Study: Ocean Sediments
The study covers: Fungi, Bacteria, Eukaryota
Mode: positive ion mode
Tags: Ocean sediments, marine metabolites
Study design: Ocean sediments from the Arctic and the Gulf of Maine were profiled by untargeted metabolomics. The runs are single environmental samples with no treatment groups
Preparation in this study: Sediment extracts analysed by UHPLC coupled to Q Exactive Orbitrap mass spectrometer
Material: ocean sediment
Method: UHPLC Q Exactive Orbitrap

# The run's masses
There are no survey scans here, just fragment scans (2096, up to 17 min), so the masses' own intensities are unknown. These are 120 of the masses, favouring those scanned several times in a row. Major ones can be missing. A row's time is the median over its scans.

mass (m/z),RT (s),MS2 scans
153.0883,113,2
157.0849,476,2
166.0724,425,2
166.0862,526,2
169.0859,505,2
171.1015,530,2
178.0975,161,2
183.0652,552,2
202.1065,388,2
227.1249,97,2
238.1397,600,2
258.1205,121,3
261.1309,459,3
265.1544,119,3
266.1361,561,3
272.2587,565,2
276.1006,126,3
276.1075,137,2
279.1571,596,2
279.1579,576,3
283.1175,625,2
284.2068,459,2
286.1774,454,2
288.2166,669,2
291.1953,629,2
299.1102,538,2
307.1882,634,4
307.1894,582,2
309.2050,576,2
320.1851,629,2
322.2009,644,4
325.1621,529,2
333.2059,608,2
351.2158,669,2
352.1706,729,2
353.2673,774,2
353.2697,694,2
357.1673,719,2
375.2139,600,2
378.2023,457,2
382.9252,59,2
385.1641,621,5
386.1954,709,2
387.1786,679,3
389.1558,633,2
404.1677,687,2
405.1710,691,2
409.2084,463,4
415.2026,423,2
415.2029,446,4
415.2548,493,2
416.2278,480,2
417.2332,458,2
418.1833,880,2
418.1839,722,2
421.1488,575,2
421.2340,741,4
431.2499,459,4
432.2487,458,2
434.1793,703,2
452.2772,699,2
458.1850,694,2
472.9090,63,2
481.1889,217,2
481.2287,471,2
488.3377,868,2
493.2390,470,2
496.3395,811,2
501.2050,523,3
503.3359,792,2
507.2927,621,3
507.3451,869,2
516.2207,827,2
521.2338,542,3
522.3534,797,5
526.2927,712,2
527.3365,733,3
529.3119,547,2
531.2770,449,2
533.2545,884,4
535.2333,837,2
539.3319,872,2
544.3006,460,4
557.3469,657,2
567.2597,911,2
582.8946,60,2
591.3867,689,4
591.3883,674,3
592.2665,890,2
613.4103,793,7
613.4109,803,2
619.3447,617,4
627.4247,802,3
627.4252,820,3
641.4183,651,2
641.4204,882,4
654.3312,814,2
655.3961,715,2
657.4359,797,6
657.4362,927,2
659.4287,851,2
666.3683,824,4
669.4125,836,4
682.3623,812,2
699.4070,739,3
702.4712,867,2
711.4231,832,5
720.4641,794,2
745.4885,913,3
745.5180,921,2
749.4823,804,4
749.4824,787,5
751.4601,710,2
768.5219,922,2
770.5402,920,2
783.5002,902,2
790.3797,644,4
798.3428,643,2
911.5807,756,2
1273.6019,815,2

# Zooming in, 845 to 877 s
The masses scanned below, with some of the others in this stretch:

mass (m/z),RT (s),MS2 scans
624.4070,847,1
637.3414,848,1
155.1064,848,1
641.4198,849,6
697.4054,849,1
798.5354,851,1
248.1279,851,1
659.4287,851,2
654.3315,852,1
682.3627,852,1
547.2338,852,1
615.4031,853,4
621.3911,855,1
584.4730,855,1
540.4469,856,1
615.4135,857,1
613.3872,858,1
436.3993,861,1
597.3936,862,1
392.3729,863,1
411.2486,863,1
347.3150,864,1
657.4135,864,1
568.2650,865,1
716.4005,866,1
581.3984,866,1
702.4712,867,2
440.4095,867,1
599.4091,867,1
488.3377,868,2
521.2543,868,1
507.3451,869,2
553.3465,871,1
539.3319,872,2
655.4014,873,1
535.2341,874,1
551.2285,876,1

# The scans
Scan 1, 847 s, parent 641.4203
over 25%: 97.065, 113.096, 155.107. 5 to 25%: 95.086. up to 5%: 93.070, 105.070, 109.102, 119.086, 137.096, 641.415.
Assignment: Tentative composition C42H57O5+. (p = 0.68).
Peak assignments: 95.086 C7H11+; 97.065 C6H9O+; 113.096 C7H13O+; 155.107 C9H15O2+; 641.415 C42H57O5+ precursor
Structure candidates for C42H56O5 [M+H]+, most likely first: Crassostreaxanthin A acetate, CC(=O)CC1CC(C)C(C)(CC(=O)C(C)=CC=CC(C)=CC=CC=C(C)C=CC=C(C)C#CC2=C(C)CC(OC(C)=O)CC2(C)C)O1 (0.39); other (0.61)

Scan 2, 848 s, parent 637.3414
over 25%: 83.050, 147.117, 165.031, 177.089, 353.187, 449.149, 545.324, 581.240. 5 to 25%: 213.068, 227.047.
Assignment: Small ions: 147.117 C11H15+, 83.050 C5H7O+.

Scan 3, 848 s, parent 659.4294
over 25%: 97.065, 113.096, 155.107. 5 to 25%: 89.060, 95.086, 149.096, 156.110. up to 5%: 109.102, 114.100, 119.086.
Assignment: [M+H]+ of C42H58O6; probably Fucoxanthin, CC(=O)OC1CC(C)(C)C(=C=CC(C)=CC=CC(C)=CC=CC=C(C)C=CC=C(C)C(=O)CC23OC2(C)CC(O)CC3(C)C)C(C)(O)C1 or a near isomer. (p = 0.73).
Peak assignments: 95.086 C7H11+; 97.065 C6H9O+; 113.096 C7H13O+; 149.096 C10H13O+; 155.107 C9H15O2+
Structure candidates for C42H58O6 [M+H]+, most likely first: Fucoxanthin, CC(=O)OC1CC(C)(C)C(=C=CC(C)=CC=CC(C)=CC=CC=C(C)C=CC=C(C)C(=O)CC23OC2(C)CC(O)CC3(C)C)C(C)(O)C1 (0.43); other (0.57)

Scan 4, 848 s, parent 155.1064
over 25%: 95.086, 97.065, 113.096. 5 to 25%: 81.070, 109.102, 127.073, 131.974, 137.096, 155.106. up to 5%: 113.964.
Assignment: Composition C9H15O2+; not identified further. (p = 1.00).
Peak assignments: 81.070 C6H9+ (loss of C3H6O2); 95.086 C7H11+ (loss of C2H4O2); 97.065 C6H9O+ (loss of C3H6O); 109.102 C8H13+ (loss of CH2O2); 113.096 C7H13O+ (loss of C2H2O); 137.096 C9H13O+ (loss of H2O); 155.106 C9H15O2+ precursor

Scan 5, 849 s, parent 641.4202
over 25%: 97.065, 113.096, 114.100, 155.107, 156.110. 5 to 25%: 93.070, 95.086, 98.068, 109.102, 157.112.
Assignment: Comes out with scan 3, and the two masses fit one molecule, C42H58O6, as [M+H]+ there and [M+H-H2O]+ here. Without that clue: Tentatively Crassostreaxanthin A acetate, CC(=O)CC1CC(C)C(C)(CC(=O)C(C)=CC=CC(C)=CC=CC=C(C)C=CC=C(C)C#CC2=C(C)CC(OC(C)=O)CC2(C)C)O1 or a related isomer (C42H56O5, [M+H]+). (p = 0.51). Class: Prenol lipids. This scan alone may not settle the call.
Peak assignments: 93.070 C7H9+; 95.086 C7H11+; 97.065 C6H9O+; 109.102 C8H13+; 113.096 C7H13O+; 155.107 C9H15O2+
Structure candidates, most likely first: Crassostreaxanthin A acetate, CC(=O)CC1CC(C)C(C)(CC(=O)C(C)=CC=CC(C)=CC=CC=C(C)C=CC=C(C)C#CC2=C(C)CC(OC(C)=O)CC2(C)C)O1 as [M+H]+ (0.33); Fucoxanthin, CC(=O)OC1CC(C)(C)C(=C=CC(C)=CC=CC(C)=CC=CC=C(C)C=CC=C(C)C(=O)CC23OC2(C)CC(O)CC3(C)C)C(C)(O)C1 as [M+H-H2O]+ (0.13); other (0.54)

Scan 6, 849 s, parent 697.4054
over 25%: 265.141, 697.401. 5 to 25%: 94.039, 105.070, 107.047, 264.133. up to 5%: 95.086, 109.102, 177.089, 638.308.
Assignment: Candidate ion formulas, none certain: C35H63NaO10P+, score 0.08. Small ions: 105.070 C8H9+.

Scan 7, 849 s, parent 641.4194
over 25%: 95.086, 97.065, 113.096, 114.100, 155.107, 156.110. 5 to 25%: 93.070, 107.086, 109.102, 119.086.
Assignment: Comes out with scan 3, and together they fit one molecule, C42H58O6, as [M+H]+ there and [M+H-H2O]+ here. Without that clue: Tentatively Crassostreaxanthin A acetate, CC(=O)CC1CC(C)C(C)(CC(=O)C(C)=CC=CC(C)=CC=CC=C(C)C=CC=C(C)C#CC2=C(C)CC(OC(C)=O)CC2(C)C)O1 or a related isomer (C42H56O5, [M+H]+). This scan alone may not settle the call. (p = 0.51).
Peak assignments: 93.070 C7H9+; 95.086 C7H11+; 97.065 C6H9O+; 107.086 C8H11+; 109.102 C8H13+; 113.096 C7H13O+; 119.086 C9H11+; 155.107 C9H15O2+
Structure candidates, most likely first: Crassostreaxanthin A acetate, CC(=O)CC1CC(C)C(C)(CC(=O)C(C)=CC=CC(C)=CC=CC=C(C)C=CC=C(C)C#CC2=C(C)CC(OC(C)=O)CC2(C)C)O1 as [M+H]+ (0.37); Fucoxanthin, CC(=O)OC1CC(C)(C)C(=C=CC(C)=CC=CC(C)=CC=CC=C(C)C=CC=C(C)C(=O)CC23OC2(C)CC(O)CC3(C)C)C(C)(O)C1 as [M+H-H2O]+ (0.15); other (0.48)

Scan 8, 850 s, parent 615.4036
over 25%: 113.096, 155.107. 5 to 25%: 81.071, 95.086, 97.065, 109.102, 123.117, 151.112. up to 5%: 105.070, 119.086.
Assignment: Tentative composition C40H55O5+. (p = 0.77).
Peak assignments: 81.071 C6H9+; 95.086 C7H11+; 97.065 C6H9O+; 109.102 C8H13+; 113.096 C7H13O+; 123.117 C9H15+; 151.112 C10H15O+; 155.107 C9H15O2+

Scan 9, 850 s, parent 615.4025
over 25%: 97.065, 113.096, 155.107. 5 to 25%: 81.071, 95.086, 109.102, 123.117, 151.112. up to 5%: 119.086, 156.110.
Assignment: Tentative composition C40H55O5+. (p = 0.77).
Peak assignments: 81.071 C6H9+; 95.086 C7H11+; 97.065 C6H9O+; 109.102 C8H13+; 113.096 C7H13O+; 119.086 C9H11+; 123.117 C9H15+; 151.112 C10H15O+; 155.107 C9H15O2+

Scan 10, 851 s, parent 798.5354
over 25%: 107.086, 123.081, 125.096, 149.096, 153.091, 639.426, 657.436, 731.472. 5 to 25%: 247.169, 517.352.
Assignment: Tentatively CCC(=O)OC1(CO)OC(C2CC(C)C(C3(C)CCC(C4(C)CC(C)C5(OC(CC6CCC(C)C(C(C)C(=O)O)O6)CC(OC)C5C)O4)O3)O2)C(C)CC1C or a related isomer (C43H72O12, [M+NH4]+). (p = 0.51).
Peak assignments: 107.086 C8H11+; 123.081 C8H11O+; 125.096 C8H13O+; 149.096 C10H13O+; 153.091 C9H13O2+; 247.169 C16H23O2+; 517.352 C31H49O6+; 731.472 C42H67O10+

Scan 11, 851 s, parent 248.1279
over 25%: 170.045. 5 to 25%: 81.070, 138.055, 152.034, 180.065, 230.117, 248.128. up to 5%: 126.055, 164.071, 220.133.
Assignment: Composition C14H18NO3+; not identified further. Much of the strong signal is not assigned to this ion.

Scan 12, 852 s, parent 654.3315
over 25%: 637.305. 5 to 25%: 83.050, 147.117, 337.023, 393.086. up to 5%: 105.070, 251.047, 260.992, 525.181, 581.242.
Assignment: Tentatively CC(C)(C)c1ccc(OP2(=O)OCC3(CO2)COP(=O)(Oc2ccc(C(C)(C)C)cc2C(C)(C)C)OC3)c(C(C)(C)C)c1 (C33H50O8P2, [M+NH4]+). (p = 0.61).
Peak assignments: 83.050 C5H7O+; 105.070 C8H9+; 147.117 C11H15+; 260.992 C5H11O8P2+; 337.023 C11H15O8P2+; 393.086 C15H23O8P2+; 525.181 C25H35O8P2+ (loss of C8H19N); 637.305 C33H51O8P2+ (loss of NH3)
Structure candidates for C33H50O8P2 [M+NH4]+, most likely first: CC(C)(C)c1ccc(OP2(=O)OCC3(CO2)COP(=O)(Oc2ccc(C(C)(C)C)cc2C(C)(C)C)OC3)c(C(C)(C)C)c1 (0.61); other (0.39)

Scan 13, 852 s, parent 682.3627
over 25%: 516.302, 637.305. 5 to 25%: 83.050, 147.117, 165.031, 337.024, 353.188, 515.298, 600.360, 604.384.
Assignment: Mass differences fit C2H7N to 637.305. Small ions: 147.117 C11H15+, 83.050 C5H7O+.

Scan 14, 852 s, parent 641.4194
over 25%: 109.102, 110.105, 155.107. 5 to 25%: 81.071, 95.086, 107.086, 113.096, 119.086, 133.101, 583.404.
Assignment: Comes out with scan 3, and together they fit one molecule, C42H58O6, as [M+H]+ there and [M+H-H2O]+ here. From this scan alone: Tentatively Crassostreaxanthin A acetate, CC(=O)CC1CC(C)C(C)(CC(=O)C(C)=CC=CC(C)=CC=CC=C(C)C=CC=C(C)C#CC2=C(C)CC(OC(C)=O)CC2(C)C)O1 or a related isomer (C42H56O5, [M+H]+). (p = 0.51). Class: Prenol lipids.
Peak assignments: 81.071 C6H9+; 95.086 C7H11+; 107.086 C8H11+; 109.102 C8H13+; 113.096 C7H13O+; 119.086 C9H11+; 133.101 C10H13+; 155.107 C9H15O2+
Structure candidates, most likely first: Crassostreaxanthin A acetate, CC(=O)CC1CC(C)C(C)(CC(=O)C(C)=CC=CC(C)=CC=CC=C(C)C=CC=C(C)C#CC2=C(C)CC(OC(C)=O)CC2(C)C)O1 as [M+H]+ (0.38); Fucoxanthin, CC(=O)OC1CC(C)(C)C(=C=CC(C)=CC=CC(C)=CC=CC=C(C)C=CC=C(C)C(=O)CC23OC2(C)CC(O)CC3(C)C)C(C)(O)C1 as [M+H-H2O]+ (0.16); other (0.46)

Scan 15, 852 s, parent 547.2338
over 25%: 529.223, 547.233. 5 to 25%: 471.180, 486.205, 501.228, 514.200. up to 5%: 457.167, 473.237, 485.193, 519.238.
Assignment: Likely formula C33H30N4O4 ([M+H]+, ion C33H31N4O4+). (p = 0.71).
Peak assignments: 457.167 C29H21N4O2+ (loss of C4H10O2); 486.205 C31H26N4O2+•; 501.228 C32H29N4O2+ (loss of CH2O2); 514.200 C32H26N4O3+•; 529.223 C33H29N4O3+ (loss of H2O); 547.233 C33H31N4O4+ precursor
Structure candidates for C33H30N4O4 [M+H]+, most likely first: C=CC1=C(C)c2cc3[nH]c(cc4nc5c6c7[nH]c(cc1n2)c(C)c7C(=O)OC6(O)C(=O)CCC5C4C)c(C)c3C=C (in silico) (0.11); other (0.89)

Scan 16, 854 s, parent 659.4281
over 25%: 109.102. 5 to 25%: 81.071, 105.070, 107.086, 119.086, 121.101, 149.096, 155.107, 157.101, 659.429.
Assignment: [M+H]+ of Fucoxanthin (C42H58O6); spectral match. CC(=O)OC1CC(C)(C)C(=C=CC(C)=CC=CC(C)=CC=CC=C(C)C=CC=C(C)C(=O)CC23OC2(C)CC(O)CC3(C)C)C(C)(O)C1.
Peak assignments: 81.071 C6H9+; 105.070 C8H9+; 107.086 C8H11+; 109.102 C8H13+; 119.086 C9H11+; 121.101 C9H13+; 149.096 C10H13O+; 157.101 C12H13+; 659.429 C42H59O6+ precursor

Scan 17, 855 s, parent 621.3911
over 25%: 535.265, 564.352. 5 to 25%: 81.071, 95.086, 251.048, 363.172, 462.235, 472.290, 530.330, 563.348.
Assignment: Small ions: 95.086 C7H11+, 81.071 C6H9+.

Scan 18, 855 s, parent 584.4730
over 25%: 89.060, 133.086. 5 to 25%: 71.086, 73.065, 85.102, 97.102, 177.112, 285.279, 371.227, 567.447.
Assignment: Tentatively CCCCCCCCCCCCCCOCCOCCOCCOCCOCCOCCOCCOCCO or a related isomer (C30H62O9, [M+NH4]+). (p = 0.56). Class: Organooxygen compounds.
Peak assignments: 71.086 C5H11+; 73.065 C4H9O+; 85.102 C6H13+; 89.060 C4H9O2+; 97.102 C7H13+; 133.086 C6H13O3+; 177.112 C8H17O4+; 285.279 C18H37O2+; 567.447 C30H63O9+ (loss of NH3)

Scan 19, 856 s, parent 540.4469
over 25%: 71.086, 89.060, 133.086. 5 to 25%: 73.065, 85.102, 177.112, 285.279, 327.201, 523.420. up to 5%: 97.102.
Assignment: Tentatively CCCCCCCCCCCCCCOCCOCCOCCOCCOCCOCCOCCO or a related isomer (C28H58O8, [M+NH4]+). (p = 0.53). Class: Organooxygen compounds.
Peak assignments: 71.086 C5H11+; 73.065 C4H9O+; 85.102 C6H13+; 97.102 C7H13+; 285.279 C18H37O2+; 327.201 C14H31O8+; 523.420 C28H59O8+ (loss of NH3)

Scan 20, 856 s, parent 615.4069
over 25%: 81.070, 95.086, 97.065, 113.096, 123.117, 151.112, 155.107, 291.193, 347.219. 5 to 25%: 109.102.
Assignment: Likely formula C40H54O5 ([M+H]+, ion C40H55O5+). (p = 0.74).
Peak assignments: 81.070 C6H9+; 95.086 C7H11+; 97.065 C6H9O+; 109.102 C8H13+; 113.096 C7H13O+; 123.117 C9H15+; 151.112 C10H15O+; 155.107 C9H15O2+

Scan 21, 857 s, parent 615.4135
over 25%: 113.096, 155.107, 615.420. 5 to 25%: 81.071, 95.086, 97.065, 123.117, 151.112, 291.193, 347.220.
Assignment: Small ions: 155.107 C9H15O2+, 151.112 C10H15O+, 123.117 C9H15+, 113.096 C7H13O+, 97.065 C6H9O+, 95.086 C7H11+, 81.071 C6H9+.

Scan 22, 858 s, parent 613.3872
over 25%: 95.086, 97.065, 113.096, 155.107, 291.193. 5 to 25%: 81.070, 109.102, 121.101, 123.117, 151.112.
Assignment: Small ions: 155.107 C9H15O2+, 151.112 C10H15O+, 123.117 C9H15+, 121.101 C9H13+, 113.096 C7H13O+, 109.102 C8H13+, 97.065 C6H9O+, 95.086 C7H11+, 81.070 C6H9+.

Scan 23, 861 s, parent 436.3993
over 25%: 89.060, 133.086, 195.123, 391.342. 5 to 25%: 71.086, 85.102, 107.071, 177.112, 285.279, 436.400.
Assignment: Tentatively 2-[2-[2-(2-hexadecoxyethoxy)ethoxy]ethoxy]ethanol, CCCCCCCCCCCCCCCCOCCOCCOCCOCCO or a related isomer (C24H50O5, [M+NH4]+). (p = 0.59).
Peak assignments: 71.086 C5H11+; 85.102 C6H13+; 107.071 C4H11O3+; 195.123 C8H19O5+; 391.342 C22H47O5+ (loss of C2H7N); 436.400 C24H54NO5+ precursor

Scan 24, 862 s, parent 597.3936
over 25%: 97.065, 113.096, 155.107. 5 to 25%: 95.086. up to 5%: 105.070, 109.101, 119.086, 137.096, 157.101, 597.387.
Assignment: Level 4: C40H52O4 | [M+H]+.
Peak assignments: 95.086 C7H11+; 97.065 C6H9O+; 113.096 C7H13O+; 155.107 C9H15O2+

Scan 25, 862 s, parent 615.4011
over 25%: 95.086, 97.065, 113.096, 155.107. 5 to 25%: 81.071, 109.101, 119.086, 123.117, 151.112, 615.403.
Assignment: Candidate ion formulas, none certain: C33H60O8P+, score 0.43; C35H55N2O7+, score 0.17. Small ions: 155.107 C9H15O2+, 151.112 C10H15O+, 123.117 C9H15+, 119.086 C9H11+, 113.096 C7H13O+, 109.101 C8H13+, 97.065 C6H9O+, 95.086 C7H11+, 81.071 C6H9+.

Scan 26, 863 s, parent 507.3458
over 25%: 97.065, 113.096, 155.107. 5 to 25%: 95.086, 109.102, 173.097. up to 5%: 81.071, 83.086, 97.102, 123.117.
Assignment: Candidate ion formulas, none certain: C33H47O4+, score 0.39. Small ions: 155.107 C9H15O2+, 113.096 C7H13O+, 97.065 C6H9O+, 95.086 C7H11+.

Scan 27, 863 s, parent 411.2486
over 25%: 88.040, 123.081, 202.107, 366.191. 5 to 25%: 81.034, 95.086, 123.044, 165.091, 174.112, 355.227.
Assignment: Candidate ion formulas, none certain: C21H35N2O6+, score 0.68. If C21H35N2O6+: assigned product ions: 366.191 C19H28NO6+, 202.107 C9H16NO4+, 174.112 C8H16NO3+, 165.091 C10H13O2+, 123.081 C8H11O+, 123.044 C7H7O2+, 95.086 C7H11+, 88.040 C3H6NO2+, 81.034 C5H5O+. Mass differences fit C2H7N to 366.191.

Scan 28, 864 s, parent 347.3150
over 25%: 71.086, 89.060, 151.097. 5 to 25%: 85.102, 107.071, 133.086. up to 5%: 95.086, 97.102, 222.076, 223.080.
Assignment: [M+H]+ of C20H42O4; probably 2-[2-(2-tetradecoxyethoxy)ethoxy]ethanol, CCCCCCCCCCCCCCOCCOCCOCCO or a near isomer. (p = 0.71). Class: Organooxygen compounds.
Peak assignments: 71.086 C5H11+; 85.102 C6H13+; 107.071 C4H11O3+; 151.097 C6H15O4+ (loss of C14H28)

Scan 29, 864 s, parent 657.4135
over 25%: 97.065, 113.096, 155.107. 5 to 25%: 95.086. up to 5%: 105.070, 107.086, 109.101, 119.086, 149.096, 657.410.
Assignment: Candidate ion formulas, none certain: C42H57O6+, score 0.19. Small ions: 155.107 C9H15O2+, 113.096 C7H13O+, 97.065 C6H9O+, 95.086 C7H11+.

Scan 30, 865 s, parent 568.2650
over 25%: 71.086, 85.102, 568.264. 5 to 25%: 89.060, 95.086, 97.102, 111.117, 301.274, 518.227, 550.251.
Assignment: Small ions: 111.117 C8H15+, 97.102 C7H13+, 95.086 C7H11+, 89.060 C4H9O2+, 85.102 C6H13+. Often a marker: 89.060 (polyethylene glycol unit); isomers are possible.

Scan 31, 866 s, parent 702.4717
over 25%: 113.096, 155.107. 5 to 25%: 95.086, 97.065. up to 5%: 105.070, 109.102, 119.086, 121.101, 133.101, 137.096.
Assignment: Candidate ion formulas, none certain: C44H64NO6+, score 0.28; C36H68N3O8S+, score 0.13. Small ions: 155.107 C9H15O2+, 113.096 C7H13O+, 97.065 C6H9O+, 95.086 C7H11+.

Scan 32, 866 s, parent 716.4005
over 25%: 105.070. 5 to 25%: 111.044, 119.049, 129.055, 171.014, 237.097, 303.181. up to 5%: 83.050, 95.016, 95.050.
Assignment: Candidate ion formulas, none certain: C39H58NO11+, score 0.63. If C39H58NO11+: assigned ions: 303.181 C15H27O6+, 237.097 C9H17O7+, 129.055 C6H9O3+, 119.049 C8H7O+, 111.044 C6H7O2+, 105.070 C8H9+, 95.050 C6H7O+, 83.050 C5H7O+.

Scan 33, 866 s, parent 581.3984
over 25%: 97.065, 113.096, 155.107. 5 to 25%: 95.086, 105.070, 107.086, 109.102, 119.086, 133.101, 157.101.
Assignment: Tentative composition C40H53O3+. This spectrum alone may not be enough to confirm it. (p = 0.72).
Peak assignments: 95.086 C7H11+; 97.065 C6H9O+; 105.070 C8H9+; 107.086 C8H11+; 109.102 C8H13+; 113.096 C7H13O+; 119.086 C9H11+; 133.101 C10H13+; 155.107 C9H15O2+; 157.101 C12H13+

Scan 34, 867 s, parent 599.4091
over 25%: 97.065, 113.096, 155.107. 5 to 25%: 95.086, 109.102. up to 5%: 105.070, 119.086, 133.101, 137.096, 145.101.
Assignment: Tentative composition C40H55O4+. (p = 0.67).
Peak assignments: 95.086 C7H11+; 97.065 C6H9O+; 109.102 C8H13+; 113.096 C7H13O+; 119.086 C9H11+; 155.107 C9H15O2+

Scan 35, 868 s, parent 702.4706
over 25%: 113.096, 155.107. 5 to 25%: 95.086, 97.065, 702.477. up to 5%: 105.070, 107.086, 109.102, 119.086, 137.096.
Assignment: Candidate ion formulas, none certain: C37H69NO9P+, score 0.66. If C37H69NO9P+: fragment formulas: 155.107 C9H15O2+, 113.096 C7H13O+, 97.065 C6H9O+, 95.086 C7H11+.

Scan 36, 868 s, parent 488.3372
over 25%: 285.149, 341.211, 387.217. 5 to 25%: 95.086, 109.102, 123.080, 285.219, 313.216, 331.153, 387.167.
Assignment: Candidate ion formulas, none certain: C29H46NO5+, score 0.84. If C29H46NO5+: assigned product ions: 387.217 C23H31O5+, 341.211 C22H29O3+, 313.216 C21H29O2+, 285.149 C18H21O3+, 123.080 C8H11O+, 109.102 C8H13+, 95.086 C7H11+.

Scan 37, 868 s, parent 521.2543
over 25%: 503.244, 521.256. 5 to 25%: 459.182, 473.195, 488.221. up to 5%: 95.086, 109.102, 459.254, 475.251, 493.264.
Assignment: Candidate ion formulas, none certain: C32H33N4O3+, score 0.56. If right, neutral C32H32N4O3, [M+H]+. If C32H33N4O3+: assigned ions: 503.244 C32H31N4O2+, 475.251 C31H31N4O+, 459.182 C29H23N4O2+, 109.102 C8H13+, 95.086 C7H11+. Mass differences fit H2O to 503.244.

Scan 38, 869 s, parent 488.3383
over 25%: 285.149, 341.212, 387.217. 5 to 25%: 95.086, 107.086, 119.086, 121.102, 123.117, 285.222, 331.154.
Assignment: Candidate ion formulas, none certain: C29H46NO5+, score 0.36. Small ions: 123.117 C9H15+, 121.102 C9H13+, 119.086 C9H11+, 107.086 C8H11+, 95.086 C7H11+.

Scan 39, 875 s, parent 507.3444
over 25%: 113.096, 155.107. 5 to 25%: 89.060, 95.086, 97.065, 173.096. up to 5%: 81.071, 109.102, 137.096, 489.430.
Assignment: Candidate ion formulas, none certain: C26H52O7P+, score 0.50; C31H48NaO4+, score 0.10. Small ions: 155.107 C9H15O2+, 113.096 C7H13O+, 97.065 C6H9O+, 95.086 C7H11+, 89.060 C4H9O2+.

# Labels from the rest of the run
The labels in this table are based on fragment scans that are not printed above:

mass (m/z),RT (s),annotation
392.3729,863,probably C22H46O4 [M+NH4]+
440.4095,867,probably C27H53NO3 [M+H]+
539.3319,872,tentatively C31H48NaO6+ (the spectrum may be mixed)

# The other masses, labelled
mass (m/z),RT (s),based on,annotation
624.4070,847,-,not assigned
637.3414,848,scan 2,not assigned
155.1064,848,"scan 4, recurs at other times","C9H15O2+ (perhaps background, or a peak's tail)"
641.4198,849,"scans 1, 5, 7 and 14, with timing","tentatively Crassostreaxanthin A acetate or an isomer, C42H56O5 [M+H]+, though it may just be [M+H-H2O]+ of the molecule that gives 659.4287 (likely Fucoxanthin or an isomer)"
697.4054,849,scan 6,not assigned
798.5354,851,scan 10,"tentatively CCC(=O)OC1(CO)OC(C2CC(C)C(C3(C)CCC(C4(C)CC(C)C5(OC(CC6CCC(C)C(C(C)C(=O)O)O6)CC(OC)C5C)O4)O3)O2)C(C)CC1C or an isomer, C43H72O12 [M+NH4]+"
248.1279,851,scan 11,probably C14H18NO3+ (the spectrum may be mixed)
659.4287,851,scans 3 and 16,"likely Fucoxanthin or an isomer, C42H58O6 [M+H]+"
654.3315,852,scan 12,"tentatively CC(C)(C)c1ccc(OP2(=O)OCC3(CO2)COP(=O)(Oc2ccc(C(C)(C)C)cc2C(C)(C)C)OC3)c(C(C)(C)C)c1, C33H50O8P2 [M+NH4]+, usually a lab contaminant"
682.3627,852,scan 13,not assigned
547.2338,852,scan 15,probably C33H30N4O4 [M+H]+
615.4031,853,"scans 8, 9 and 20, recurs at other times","probably C40H54O5 [M+H]+ (perhaps background, or a peak's tail)"
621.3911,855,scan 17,not assigned
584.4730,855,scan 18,"tentatively CCCCCCCCCCCCCCOCCOCCOCCOCCOCCOCCOCCOCCO or an isomer, C30H62O9 [M+NH4]+, usually a lab contaminant"
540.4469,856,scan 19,"tentatively CCCCCCCCCCCCCCOCCOCCOCCOCCOCCOCCOCCO or an isomer, C28H58O8 [M+NH4]+, usually a lab contaminant"
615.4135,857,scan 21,not assigned
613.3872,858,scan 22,not assigned
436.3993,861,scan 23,"tentatively 2-[2-[2-(2-hexadecoxyethoxy)ethoxy]ethoxy]ethanol or an isomer, C24H50O5 [M+NH4]+, usually a lab contaminant"
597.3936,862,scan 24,probably C40H52O4 [M+H]+
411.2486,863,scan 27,not assigned
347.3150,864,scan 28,"likely 2-[2-(2-tetradecoxyethoxy)ethoxy]ethanol or an isomer, C20H42O4 [M+H]+, usually a lab contaminant"
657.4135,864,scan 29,not assigned
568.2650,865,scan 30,not assigned
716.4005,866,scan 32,not assigned
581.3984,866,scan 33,tentatively C40H53O3+
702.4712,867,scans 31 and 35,not assigned
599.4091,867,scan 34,tentatively C40H55O4+
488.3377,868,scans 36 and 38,not assigned
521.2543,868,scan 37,not assigned
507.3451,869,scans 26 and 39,not assigned
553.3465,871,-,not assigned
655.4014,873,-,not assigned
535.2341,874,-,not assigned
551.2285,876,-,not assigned